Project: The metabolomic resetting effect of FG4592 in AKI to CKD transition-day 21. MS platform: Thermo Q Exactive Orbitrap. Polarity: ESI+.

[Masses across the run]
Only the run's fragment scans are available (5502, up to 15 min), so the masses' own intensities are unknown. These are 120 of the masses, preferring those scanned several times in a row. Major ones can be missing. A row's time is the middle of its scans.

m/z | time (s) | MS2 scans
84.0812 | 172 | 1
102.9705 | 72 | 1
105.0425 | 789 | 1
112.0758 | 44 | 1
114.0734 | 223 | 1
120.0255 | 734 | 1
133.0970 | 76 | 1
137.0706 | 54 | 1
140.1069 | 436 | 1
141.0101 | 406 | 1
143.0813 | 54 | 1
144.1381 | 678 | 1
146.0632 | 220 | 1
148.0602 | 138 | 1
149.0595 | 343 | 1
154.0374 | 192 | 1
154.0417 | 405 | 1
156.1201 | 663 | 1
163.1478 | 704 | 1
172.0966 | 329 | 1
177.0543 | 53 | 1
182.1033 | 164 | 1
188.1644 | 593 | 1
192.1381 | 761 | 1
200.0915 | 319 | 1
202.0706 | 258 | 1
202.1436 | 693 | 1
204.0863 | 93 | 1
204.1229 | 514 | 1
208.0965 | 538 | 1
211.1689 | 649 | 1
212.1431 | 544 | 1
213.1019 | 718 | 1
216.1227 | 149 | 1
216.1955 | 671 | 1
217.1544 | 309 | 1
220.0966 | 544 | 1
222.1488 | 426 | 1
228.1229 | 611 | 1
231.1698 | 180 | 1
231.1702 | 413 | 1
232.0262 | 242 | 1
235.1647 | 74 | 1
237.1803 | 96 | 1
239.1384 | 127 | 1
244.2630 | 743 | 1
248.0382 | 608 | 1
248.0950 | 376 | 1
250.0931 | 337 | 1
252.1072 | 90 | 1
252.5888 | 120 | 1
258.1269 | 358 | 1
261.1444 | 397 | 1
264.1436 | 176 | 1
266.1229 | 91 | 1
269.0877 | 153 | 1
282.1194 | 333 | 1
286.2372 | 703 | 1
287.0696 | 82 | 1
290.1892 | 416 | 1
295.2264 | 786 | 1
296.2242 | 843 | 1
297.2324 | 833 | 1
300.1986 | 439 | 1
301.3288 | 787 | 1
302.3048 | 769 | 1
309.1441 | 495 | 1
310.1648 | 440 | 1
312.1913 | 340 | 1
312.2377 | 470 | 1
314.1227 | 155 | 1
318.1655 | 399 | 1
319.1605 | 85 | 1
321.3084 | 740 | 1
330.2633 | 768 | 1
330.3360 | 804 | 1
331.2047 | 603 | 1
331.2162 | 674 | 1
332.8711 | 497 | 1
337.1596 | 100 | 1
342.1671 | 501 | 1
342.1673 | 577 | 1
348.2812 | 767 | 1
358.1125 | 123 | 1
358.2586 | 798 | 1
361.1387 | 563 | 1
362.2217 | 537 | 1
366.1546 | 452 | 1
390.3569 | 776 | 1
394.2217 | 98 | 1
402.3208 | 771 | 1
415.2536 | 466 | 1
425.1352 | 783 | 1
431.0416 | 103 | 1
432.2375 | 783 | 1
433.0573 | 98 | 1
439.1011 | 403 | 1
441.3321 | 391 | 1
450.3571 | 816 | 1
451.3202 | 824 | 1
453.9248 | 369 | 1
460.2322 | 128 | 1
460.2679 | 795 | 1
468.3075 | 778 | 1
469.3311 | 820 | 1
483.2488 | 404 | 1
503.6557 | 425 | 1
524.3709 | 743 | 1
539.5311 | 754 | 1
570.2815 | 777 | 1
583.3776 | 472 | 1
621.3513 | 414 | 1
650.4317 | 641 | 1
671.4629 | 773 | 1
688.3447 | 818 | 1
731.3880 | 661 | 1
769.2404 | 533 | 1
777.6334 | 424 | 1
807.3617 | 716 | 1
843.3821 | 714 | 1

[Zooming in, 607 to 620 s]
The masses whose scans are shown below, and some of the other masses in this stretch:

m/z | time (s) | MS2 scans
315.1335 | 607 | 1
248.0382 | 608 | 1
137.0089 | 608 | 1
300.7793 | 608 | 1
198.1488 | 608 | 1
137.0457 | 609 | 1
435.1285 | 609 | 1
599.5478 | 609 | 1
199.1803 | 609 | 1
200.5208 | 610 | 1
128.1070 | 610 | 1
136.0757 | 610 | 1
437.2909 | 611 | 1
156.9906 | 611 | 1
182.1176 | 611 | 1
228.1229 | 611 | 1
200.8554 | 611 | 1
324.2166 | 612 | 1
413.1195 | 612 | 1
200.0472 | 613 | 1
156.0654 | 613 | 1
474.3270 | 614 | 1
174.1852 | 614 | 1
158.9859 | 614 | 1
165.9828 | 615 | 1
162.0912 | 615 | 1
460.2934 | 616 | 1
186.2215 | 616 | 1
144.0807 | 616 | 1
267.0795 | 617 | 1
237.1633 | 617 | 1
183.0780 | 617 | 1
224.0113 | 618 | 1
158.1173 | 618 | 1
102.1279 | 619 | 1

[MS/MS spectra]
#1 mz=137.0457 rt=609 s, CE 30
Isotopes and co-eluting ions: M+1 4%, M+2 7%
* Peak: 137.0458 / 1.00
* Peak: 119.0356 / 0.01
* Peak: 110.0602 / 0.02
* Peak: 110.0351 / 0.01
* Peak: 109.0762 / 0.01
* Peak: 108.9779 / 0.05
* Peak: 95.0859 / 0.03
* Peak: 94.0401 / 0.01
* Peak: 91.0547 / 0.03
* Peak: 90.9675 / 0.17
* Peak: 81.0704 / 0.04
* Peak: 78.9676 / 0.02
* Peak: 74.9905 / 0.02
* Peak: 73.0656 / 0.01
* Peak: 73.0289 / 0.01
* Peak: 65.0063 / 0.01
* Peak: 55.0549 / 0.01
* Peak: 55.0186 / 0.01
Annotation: The ion is C5H5N4O+. This scan alone may not settle the call.

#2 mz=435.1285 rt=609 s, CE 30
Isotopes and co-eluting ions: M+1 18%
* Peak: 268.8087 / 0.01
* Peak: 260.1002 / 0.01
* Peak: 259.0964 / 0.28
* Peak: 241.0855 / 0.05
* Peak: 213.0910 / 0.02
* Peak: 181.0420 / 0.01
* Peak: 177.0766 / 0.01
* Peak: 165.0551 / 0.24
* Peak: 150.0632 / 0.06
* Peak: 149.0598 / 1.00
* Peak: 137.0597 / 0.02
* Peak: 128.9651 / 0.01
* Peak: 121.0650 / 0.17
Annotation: C21H23O10+; most likely C21H22O10 as [M+H]+. No structure assigned. Estimated probability 0.96.
Assigned peaks:
  m/z 259.0964 C15H15O4+
  m/z 241.0855 C15H13O3+
  m/z 165.0551 C9H9O3+
  m/z 149.0598 C9H9O2+
  m/z 121.0650 C8H9O+
Possible structures for C21H22O10 [M+H]+ (probability):
  CC(C(=O)c1ccc(OC2OC(C(=O)O)C(O)C(O)C2O)cc1O)c1ccc(O)cc1, p=0.23
  other, p=0.77

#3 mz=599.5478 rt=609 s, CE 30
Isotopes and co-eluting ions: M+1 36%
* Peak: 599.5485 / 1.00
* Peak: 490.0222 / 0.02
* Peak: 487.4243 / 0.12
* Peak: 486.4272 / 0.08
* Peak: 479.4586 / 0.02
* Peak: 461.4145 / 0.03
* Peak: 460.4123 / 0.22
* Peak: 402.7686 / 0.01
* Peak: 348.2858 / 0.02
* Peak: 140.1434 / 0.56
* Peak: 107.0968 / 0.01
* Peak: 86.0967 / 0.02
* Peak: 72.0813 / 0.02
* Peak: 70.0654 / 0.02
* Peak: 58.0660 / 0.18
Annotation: Tentative composition C35H67N8+. Estimated probability 0.70.
Assigned peaks:
  m/z 599.5485 C35H67N8+ precursor
  m/z 487.4243 C27H51N8+
  m/z 486.4272 C28H52N7+
  m/z 460.4123 C26H50N7+
  m/z 140.1434 C9H18N+
  m/z 58.0660 C3H8N+
Possible structures for C35H66N8 [M+H]+ (probability):
  CC(C)(C)CC(C)(C)Nc1nc2nc(n1)N(C1CC(C)(C)NC(C)(C)C1)CCCCCCN2C1CC(C)(C)NC(C)(C)C1, p=0.16
  Cc1nc(NC2CCCCC2)nc(N(CCCCCCN(C)C2CC(C)(C)NC(C)(C)C2)C2CC(C)(C)NC(C)(C)C2)n1, p=0.10
  other, p=0.74

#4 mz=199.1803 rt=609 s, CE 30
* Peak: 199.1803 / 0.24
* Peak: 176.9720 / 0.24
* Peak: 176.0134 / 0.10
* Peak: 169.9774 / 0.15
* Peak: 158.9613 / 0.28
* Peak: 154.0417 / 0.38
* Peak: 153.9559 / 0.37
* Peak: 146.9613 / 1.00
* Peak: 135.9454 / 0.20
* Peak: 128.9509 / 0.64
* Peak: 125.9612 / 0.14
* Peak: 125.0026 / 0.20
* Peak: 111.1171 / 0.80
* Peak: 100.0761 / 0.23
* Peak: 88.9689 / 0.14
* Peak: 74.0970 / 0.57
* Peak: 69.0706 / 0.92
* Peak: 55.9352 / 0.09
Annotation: C11H23N2O+; most likely C11H22N2O as [M+H]+. No structure assigned. Some main peaks are unassigned, so the spectrum may be mixed. The spectrum may be mixed.

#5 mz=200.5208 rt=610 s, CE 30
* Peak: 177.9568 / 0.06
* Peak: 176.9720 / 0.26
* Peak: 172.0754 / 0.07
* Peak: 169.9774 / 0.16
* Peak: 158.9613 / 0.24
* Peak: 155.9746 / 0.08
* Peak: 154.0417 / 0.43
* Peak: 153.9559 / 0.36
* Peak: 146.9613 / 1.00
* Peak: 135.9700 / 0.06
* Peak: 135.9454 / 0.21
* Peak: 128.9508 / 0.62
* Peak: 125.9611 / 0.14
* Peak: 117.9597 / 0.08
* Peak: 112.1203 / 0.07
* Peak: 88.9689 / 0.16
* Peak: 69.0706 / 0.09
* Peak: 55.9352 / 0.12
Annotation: Reads as inorganic or metal-containing ion. Estimated probability 0.80. The spectrum may be mixed.

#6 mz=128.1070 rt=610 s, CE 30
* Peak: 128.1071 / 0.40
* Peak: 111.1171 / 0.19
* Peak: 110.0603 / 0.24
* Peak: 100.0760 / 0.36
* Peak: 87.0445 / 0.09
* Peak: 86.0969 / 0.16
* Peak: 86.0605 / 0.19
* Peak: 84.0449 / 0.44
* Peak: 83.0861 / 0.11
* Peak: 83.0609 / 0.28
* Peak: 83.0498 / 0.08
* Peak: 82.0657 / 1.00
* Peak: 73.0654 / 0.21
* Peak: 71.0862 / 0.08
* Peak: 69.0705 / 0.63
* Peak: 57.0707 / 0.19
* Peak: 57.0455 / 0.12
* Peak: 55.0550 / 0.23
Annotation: C7H14NO+; most likely C7H13NO as [M+H]+. No structure assigned. Estimated probability 0.76. The spectrum may be mixed.
Assigned peaks:
  m/z 128.1071 C7H14NO+ precursor
  m/z 100.0760 C5H10NO+ loss of C2H4
  m/z 86.0969 C5H12N+ loss of C2H2O
  m/z 86.0605 C4H8NO+ loss of C3H6
  m/z 84.0449 C4H6NO+ loss of C3H8
  m/z 83.0861 C6H11+ loss of CH3NO
  m/z 83.0498 C5H7O+ loss of C2H7N
  m/z 82.0657 C5H8N+ loss of C2H6O
  m/z 73.0654 C4H9O+ loss of C3H5N
  m/z 71.0862 C5H11+ loss of C2H3NO
  m/z 69.0705 C5H9+ loss of C2H5NO
  m/z 57.0707 C4H9+ loss of C3H5NO
  m/z 55.0550 C4H7+ loss of C3H7NO

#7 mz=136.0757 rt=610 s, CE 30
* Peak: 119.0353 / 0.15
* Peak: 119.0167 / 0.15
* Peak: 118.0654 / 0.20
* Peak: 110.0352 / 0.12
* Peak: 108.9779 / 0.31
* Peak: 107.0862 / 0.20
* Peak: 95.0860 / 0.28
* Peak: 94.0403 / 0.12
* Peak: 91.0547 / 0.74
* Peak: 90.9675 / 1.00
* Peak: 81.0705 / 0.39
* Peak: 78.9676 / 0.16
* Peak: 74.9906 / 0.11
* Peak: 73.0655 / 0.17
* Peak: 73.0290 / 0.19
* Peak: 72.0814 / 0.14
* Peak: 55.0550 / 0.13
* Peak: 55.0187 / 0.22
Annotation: The ion is C8H10NO+. The spectrum may be mixed.

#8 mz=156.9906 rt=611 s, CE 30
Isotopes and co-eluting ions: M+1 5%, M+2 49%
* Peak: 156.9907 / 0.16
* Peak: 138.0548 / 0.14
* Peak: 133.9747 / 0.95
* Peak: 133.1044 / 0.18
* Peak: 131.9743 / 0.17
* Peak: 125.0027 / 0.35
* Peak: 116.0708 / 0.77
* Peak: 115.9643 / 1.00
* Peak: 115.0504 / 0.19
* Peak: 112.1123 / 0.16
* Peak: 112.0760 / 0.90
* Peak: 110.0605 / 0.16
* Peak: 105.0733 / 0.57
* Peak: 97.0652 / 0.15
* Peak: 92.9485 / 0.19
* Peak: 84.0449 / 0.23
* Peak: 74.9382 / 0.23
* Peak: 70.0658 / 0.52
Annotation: No confident match or formula.

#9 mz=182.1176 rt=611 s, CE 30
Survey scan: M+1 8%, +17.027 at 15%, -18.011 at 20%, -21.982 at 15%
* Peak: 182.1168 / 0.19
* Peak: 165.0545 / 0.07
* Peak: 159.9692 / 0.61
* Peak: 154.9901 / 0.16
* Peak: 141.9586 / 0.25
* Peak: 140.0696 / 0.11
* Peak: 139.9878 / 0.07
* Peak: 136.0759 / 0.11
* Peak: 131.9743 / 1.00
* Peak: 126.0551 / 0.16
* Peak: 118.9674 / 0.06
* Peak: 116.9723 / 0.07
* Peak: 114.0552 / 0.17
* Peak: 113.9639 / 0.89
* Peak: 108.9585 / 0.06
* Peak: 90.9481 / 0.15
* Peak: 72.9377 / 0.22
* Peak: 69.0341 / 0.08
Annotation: The ion is C10H16NO2+. May be an in-source fragment. Some main peaks are unassigned, so the spectrum may be mixed.

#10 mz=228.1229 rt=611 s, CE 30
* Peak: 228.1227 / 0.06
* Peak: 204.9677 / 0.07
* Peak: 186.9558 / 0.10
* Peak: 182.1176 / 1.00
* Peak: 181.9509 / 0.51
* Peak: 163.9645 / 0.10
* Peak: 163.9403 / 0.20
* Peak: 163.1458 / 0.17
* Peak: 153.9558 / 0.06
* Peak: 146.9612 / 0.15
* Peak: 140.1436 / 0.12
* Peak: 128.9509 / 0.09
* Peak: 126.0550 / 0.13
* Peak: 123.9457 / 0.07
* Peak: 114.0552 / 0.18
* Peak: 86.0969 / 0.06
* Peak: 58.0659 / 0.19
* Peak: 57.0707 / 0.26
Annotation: C11H18NO4+; most likely C11H17NO4 as [M+H]+. No structure assigned. Estimated probability 0.94.
Assigned peaks:
  m/z 228.1227 C11H18NO4+ precursor
  m/z 182.1176 C10H16NO2+ loss of CH2O2
  m/z 140.1436 C9H18N+ loss of C2O4
  m/z 126.0550 C6H8NO2+
  m/z 114.0552 C5H8NO2+
  m/z 86.0969 C5H12N+
  m/z 58.0659 C3H8N+
  m/z 57.0707 C4H9+

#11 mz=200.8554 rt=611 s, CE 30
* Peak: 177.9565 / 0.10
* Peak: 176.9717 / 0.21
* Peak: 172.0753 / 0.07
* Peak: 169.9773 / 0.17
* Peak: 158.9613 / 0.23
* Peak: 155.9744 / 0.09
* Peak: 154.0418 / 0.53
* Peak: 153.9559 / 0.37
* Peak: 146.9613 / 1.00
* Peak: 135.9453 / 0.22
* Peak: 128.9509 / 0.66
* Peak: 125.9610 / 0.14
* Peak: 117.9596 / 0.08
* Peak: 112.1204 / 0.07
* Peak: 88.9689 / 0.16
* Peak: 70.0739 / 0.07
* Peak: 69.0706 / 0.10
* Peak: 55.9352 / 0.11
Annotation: Reads as inorganic or metal-containing ion. Estimated probability 0.80. The spectrum may be mixed.

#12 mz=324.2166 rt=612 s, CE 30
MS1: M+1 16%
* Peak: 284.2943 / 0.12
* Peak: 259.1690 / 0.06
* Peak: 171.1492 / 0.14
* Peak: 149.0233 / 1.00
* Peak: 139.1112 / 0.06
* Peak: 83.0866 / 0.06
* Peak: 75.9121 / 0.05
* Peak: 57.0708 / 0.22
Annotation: C18H30NO4+; most likely C18H26O4 as [M+NH4]+. No structure assigned. Estimated probability 0.90. Class: Benzene and substituted derivatives. This scan alone may not settle the call.
Assigned peaks:
  m/z 259.1690 C17H23O2+
  m/z 149.0233 C8H5O3+
  m/z 139.1112 C9H15O+
  m/z 83.0866 C6H11+
  m/z 57.0708 C4H9+
Possible structures for C18H26O4 [M+NH4]+ (probability):
  Dipentyl phthalate, CCCCCOC(=O)c1ccccc1C(=O)OCCCCC, p=0.20
  CC(C)CCCOC(=O)c1ccccc1C(=O)OCC(C)C, p=0.08
  Monoisodecyl phthalate, CC(C)CCCCCCCOC(=O)c1ccccc1C(=O)O, p=0.06
  1-O-hexyl 2-O-(2-methylpropyl) benzene-1,2-dicarboxylate, CCCCCCOC(=O)c1ccccc1C(=O)OCC(C)C, p=0.05
  Diisopentyl phthalate, CC(C)CCOC(=O)c1ccccc1C(=O)OCCC(C)C, p=0.04
  other, p=0.57

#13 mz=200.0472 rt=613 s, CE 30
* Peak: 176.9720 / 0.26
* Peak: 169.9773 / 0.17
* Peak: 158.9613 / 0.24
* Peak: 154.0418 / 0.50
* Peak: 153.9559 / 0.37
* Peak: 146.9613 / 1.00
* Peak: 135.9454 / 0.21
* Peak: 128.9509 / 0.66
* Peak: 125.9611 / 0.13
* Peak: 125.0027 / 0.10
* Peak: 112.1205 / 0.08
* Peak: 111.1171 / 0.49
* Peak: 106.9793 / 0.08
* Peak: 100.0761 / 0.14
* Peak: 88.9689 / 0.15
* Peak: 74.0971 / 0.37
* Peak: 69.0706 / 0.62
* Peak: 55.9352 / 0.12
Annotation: The ion is C10H11KNO+. This ion alone may not settle the call. Some main peaks are unassigned, so the spectrum may be mixed. The spectrum may be mixed.

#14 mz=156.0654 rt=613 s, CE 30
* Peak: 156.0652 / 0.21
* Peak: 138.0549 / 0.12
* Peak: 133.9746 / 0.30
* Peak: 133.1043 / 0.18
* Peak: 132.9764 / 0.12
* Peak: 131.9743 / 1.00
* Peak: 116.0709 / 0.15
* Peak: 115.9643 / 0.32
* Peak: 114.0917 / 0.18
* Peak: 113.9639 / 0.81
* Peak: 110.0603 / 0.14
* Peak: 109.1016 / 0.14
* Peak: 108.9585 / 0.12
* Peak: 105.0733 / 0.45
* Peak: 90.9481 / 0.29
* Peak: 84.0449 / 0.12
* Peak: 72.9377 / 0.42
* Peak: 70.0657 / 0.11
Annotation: Tentative composition C7H10NO3+. The call may need more than this one scan. Some main peaks are unassigned, so the spectrum may be mixed. The spectrum may be mixed.

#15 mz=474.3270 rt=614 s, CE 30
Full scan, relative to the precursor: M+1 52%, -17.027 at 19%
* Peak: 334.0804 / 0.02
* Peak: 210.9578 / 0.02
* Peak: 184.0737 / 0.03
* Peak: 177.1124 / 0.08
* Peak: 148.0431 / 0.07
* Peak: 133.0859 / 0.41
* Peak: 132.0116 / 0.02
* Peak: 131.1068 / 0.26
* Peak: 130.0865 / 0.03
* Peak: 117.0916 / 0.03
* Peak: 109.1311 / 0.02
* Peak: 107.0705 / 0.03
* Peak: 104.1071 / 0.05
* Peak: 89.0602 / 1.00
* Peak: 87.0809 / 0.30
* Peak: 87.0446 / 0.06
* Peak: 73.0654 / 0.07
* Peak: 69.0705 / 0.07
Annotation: Fragments with one fitting formula: 133.0859 C6H13O3+, 131.1068 C7H15O2+, 104.1071 C5H14NO+, 89.0602 C4H9O2+, 87.0809 C5H11O+, 87.0446 C4H7O2+, 73.0654 C4H9O+, 69.0705 C5H9+. Often a marker: 133.0859 (polyethylene glycol unit), 89.0602 (polyethylene glycol unit); isomers are possible.

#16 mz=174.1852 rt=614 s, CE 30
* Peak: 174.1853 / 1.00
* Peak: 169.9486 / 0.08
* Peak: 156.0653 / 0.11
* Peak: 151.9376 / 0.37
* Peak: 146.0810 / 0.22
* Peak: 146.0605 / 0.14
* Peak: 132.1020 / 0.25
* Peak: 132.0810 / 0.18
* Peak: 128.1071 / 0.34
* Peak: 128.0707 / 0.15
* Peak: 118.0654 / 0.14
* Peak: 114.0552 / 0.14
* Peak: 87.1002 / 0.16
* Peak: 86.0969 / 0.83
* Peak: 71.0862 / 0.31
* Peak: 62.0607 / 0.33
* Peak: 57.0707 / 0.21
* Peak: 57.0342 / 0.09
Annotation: C10H24NO+; most likely C10H23NO as [M+H]+. No structure assigned. The spectrum may be mixed.

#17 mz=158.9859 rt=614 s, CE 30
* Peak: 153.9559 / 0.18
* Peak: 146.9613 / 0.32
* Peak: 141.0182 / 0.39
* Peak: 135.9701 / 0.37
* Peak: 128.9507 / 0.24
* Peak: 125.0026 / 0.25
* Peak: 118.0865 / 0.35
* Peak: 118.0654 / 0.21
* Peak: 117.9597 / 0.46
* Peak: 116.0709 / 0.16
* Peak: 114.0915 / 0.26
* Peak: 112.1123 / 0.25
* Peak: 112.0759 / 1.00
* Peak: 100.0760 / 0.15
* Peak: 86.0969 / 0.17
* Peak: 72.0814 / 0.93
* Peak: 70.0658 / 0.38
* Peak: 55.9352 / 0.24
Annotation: Not annotated. The spectrum may be mixed.

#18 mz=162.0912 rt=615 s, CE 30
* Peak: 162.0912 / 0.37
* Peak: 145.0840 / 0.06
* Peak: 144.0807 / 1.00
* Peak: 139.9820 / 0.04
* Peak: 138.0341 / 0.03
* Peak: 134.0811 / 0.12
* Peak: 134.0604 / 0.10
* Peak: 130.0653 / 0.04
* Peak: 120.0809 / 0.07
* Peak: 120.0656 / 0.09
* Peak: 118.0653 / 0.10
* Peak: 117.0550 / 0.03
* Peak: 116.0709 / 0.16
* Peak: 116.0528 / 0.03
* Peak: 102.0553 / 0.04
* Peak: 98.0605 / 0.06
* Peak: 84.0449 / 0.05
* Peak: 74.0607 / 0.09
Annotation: C10H12NO+; most likely C10H11NO as [M+H]+. No structure assigned. Estimated probability 0.77. The spectrum may be mixed.
Assigned peaks:
  m/z 162.0912 C10H12NO+ precursor
  m/z 144.0807 C10H10N+ loss of H2O
  m/z 134.0604 C8H8NO+ loss of C2H4
  m/z 130.0653 C9H8N+ loss of CH4O
  m/z 120.0809 C8H10N+ loss of C2H2O
  m/z 118.0653 C8H8N+ loss of C2H4O
  m/z 98.0605 C5H8NO+ loss of C5H4
  m/z 84.0449 C4H6NO+ loss of C6H6
  m/z 74.0607 C3H8NO+ loss of C7H4

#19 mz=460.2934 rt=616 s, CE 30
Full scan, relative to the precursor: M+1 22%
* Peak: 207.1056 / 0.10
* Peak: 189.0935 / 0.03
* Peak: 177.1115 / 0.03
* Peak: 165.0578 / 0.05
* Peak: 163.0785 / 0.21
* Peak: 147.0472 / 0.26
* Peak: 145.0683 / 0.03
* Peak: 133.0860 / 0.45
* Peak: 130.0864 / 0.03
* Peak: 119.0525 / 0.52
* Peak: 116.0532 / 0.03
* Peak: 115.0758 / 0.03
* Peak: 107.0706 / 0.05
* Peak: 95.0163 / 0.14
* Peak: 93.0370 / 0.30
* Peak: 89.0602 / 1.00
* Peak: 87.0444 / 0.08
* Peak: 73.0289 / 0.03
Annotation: Fragments with one fitting formula: 133.0860 C6H13O3+, 107.0706 C4H11O3+, 89.0602 C4H9O2+, 87.0444 C4H7O2+. Often a marker: 133.0860 (polyethylene glycol unit), 89.0602 (polyethylene glycol unit); isomers are possible.

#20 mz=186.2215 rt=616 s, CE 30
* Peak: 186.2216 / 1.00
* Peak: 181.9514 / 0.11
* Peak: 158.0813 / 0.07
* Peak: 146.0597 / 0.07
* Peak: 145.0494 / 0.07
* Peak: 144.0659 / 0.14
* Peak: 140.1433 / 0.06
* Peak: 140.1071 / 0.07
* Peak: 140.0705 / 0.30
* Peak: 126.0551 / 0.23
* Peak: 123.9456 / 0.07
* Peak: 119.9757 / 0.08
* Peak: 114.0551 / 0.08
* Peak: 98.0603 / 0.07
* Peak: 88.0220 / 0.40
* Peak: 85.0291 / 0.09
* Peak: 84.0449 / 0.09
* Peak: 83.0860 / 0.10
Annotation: Tentative composition C12H28N+. The call may need more than this one scan. The spectrum may be mixed.

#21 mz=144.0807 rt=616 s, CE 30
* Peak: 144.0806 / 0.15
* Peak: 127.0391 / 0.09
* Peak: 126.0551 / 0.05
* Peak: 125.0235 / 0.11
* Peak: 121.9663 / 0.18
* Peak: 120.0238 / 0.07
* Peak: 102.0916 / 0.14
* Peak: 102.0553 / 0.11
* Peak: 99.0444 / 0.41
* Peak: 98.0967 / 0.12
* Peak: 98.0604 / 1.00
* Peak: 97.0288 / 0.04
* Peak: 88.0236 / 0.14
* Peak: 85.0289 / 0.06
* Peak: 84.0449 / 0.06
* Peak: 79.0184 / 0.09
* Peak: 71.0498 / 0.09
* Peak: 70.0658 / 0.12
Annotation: The ion is C10H10N+. This ion alone may not settle the call. Some main peaks are unassigned, so the spectrum may be mixed. The spectrum may be mixed.

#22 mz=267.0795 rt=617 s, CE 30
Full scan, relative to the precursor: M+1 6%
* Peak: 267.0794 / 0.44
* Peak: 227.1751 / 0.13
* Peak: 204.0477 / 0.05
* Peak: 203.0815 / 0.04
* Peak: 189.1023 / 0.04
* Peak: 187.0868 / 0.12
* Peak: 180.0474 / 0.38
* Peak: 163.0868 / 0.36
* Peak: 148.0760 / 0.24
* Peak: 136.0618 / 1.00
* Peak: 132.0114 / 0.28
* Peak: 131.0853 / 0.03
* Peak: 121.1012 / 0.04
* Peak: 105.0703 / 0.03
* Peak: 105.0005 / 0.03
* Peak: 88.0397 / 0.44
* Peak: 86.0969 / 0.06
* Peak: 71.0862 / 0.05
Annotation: Fragments with one fitting formula: 136.0618 C5H6N5+, 88.0397 C3H6NO2+, 86.0969 C5H12N+, 71.0862 C5H11+. Often a marker: 136.0618 (protonated adenine); isomers are possible.

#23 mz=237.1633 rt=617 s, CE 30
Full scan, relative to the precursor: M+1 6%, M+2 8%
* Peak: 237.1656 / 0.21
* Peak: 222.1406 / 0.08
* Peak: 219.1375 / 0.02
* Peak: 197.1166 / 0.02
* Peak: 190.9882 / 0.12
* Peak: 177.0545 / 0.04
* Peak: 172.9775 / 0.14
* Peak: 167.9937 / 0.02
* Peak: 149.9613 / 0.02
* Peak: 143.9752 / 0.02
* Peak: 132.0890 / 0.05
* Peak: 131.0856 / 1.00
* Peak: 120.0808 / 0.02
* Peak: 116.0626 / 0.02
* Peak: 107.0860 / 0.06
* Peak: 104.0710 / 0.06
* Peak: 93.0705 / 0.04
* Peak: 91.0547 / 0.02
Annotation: Tentative composition C18H21+. The call may need more than this one scan. Estimated probability 0.83.
Assigned peaks:
  m/z 237.1656 C18H21+ precursor
  m/z 131.0856 C10H11+
  m/z 107.0860 C8H11+
  m/z 93.0705 C7H9+
Possible structures (probability):
  1,1-bis(3,5-dimethylphenyl)ethanol, Cc1cc(C)cc(C(C)(O)c2cc(C)cc(C)c2)c1 as [M+H-H2O]+, p=0.06
  4-[1-(3,4-dimethylphenyl)ethenyl]-1,2-dimethylbenzene, C=C(c1ccc(C)c(C)c1)c1ccc(C)c(C)c1 as [M+H]+, p=0.04
  1-[1-(3,5-dimethylphenyl)ethenyl]-3,5-dimethylbenzene, C=C(c1cc(C)cc(C)c1)c1cc(C)cc(C)c1 as [M+H]+, p=0.03
  other, p=0.87

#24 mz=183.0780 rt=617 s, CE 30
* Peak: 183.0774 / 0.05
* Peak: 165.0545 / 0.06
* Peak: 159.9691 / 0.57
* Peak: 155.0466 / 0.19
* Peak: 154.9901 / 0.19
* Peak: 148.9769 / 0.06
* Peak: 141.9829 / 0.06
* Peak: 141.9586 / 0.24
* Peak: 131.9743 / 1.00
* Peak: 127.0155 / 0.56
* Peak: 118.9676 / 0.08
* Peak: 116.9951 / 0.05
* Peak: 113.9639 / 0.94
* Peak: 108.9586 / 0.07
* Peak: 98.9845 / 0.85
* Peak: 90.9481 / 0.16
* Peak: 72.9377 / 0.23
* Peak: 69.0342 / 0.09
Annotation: Tentative composition C6H16O4P+. The call may need more than this one scan. Some main peaks are unassigned, so the spectrum may be mixed. The spectrum may be mixed.

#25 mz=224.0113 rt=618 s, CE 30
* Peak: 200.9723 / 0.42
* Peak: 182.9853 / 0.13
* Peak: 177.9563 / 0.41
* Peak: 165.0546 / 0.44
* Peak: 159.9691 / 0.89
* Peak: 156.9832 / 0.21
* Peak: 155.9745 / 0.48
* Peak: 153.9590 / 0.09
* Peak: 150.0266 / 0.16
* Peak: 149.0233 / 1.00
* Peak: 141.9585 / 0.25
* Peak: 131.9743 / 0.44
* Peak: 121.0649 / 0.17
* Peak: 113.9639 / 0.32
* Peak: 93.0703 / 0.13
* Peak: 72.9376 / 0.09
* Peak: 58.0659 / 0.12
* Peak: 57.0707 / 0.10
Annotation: Reads as inorganic or metal-containing ion. Estimated probability 0.80. The spectrum may be mixed.

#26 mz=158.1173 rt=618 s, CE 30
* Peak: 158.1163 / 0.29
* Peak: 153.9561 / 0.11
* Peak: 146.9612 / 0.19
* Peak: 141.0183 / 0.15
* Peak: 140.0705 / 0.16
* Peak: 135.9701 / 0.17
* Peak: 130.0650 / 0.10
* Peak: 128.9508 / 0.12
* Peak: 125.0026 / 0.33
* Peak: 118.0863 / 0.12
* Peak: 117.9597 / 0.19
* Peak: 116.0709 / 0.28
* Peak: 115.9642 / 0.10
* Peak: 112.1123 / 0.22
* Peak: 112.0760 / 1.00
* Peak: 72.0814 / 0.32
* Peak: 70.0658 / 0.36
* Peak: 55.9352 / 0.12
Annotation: C8H16NO2+; most likely C8H15NO2 as [M+H]+. No structure assigned. Estimated probability 0.94.
Assigned peaks:
  m/z 158.1163 C8H16NO2+ precursor
  m/z 118.0863 C5H12NO2+ loss of C3H4
  m/z 116.0709 C5H10NO2+ loss of C3H6
  m/z 112.1123 C7H14N+ loss of CH2O2
  m/z 112.0760 C6H10NO+ loss of C2H6O
  m/z 72.0814 C4H10N+ loss of C4H6O2
  m/z 70.0658 C4H8N+ loss of C4H8O2

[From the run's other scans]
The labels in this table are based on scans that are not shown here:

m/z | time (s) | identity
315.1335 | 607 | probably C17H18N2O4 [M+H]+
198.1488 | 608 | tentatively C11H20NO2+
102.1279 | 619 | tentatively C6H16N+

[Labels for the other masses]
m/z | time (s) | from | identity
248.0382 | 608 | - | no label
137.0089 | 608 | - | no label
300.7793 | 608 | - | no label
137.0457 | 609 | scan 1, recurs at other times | probably C5H5N4O+ (perhaps background, or a peak's tail)
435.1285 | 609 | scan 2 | probably C21H22O10 [M+H]+
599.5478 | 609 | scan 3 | tentatively C35H67N8+
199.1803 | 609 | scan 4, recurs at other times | probably C11H22N2O [M+H]+ (the spectrum may be mixed) (perhaps background, or a peak's tail)
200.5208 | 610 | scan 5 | probably an inorganic or metal-containing ion
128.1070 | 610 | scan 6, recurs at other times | probably C7H13NO [M+H]+ (the spectrum may be mixed) (perhaps background, or a peak's tail)
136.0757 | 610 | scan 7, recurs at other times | probably C8H10NO+ (the spectrum may be mixed) (perhaps background, or a peak's tail)
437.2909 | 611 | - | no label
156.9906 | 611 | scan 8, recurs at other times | no label (perhaps background, or a peak's tail)
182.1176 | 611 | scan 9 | probably C10H16NO2+ (the spectrum may be mixed)
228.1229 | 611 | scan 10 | probably C11H17NO4 [M+H]+
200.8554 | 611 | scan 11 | probably an inorganic or metal-containing ion
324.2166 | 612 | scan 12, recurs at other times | probably C18H26O4 [M+NH4]+ (perhaps background, or a peak's tail)
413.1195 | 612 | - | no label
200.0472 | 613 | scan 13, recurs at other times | probably C10H11KNO+ (the spectrum may be mixed) (perhaps background, or a peak's tail)
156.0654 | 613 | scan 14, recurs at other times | tentatively C7H10NO3+ (the spectrum may be mixed) (perhaps background, or a peak's tail)
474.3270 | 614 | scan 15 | no label
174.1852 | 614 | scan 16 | probably C10H23NO [M+H]+ (the spectrum may be mixed)
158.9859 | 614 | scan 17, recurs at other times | no label (perhaps background, or a peak's tail)
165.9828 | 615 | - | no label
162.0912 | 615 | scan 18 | probably C10H11NO [M+H]+ (the spectrum may be mixed)
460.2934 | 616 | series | probably an ethoxylated polymer, one of a series with steps of C2H4O
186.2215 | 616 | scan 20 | tentatively C12H28N+ (the spectrum may be mixed)
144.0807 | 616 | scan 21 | probably C10H10N+ (the spectrum may be mixed)
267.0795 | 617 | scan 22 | no label
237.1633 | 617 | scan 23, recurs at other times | tentatively C18H21+ (perhaps background, or a peak's tail)
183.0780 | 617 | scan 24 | tentatively C6H16O4P+ (the spectrum may be mixed)
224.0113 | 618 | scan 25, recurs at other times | probably an inorganic or metal-containing ion (perhaps background, or a peak's tail)
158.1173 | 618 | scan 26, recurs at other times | probably C8H15NO2 [M+H]+ (perhaps background, or a peak's tail)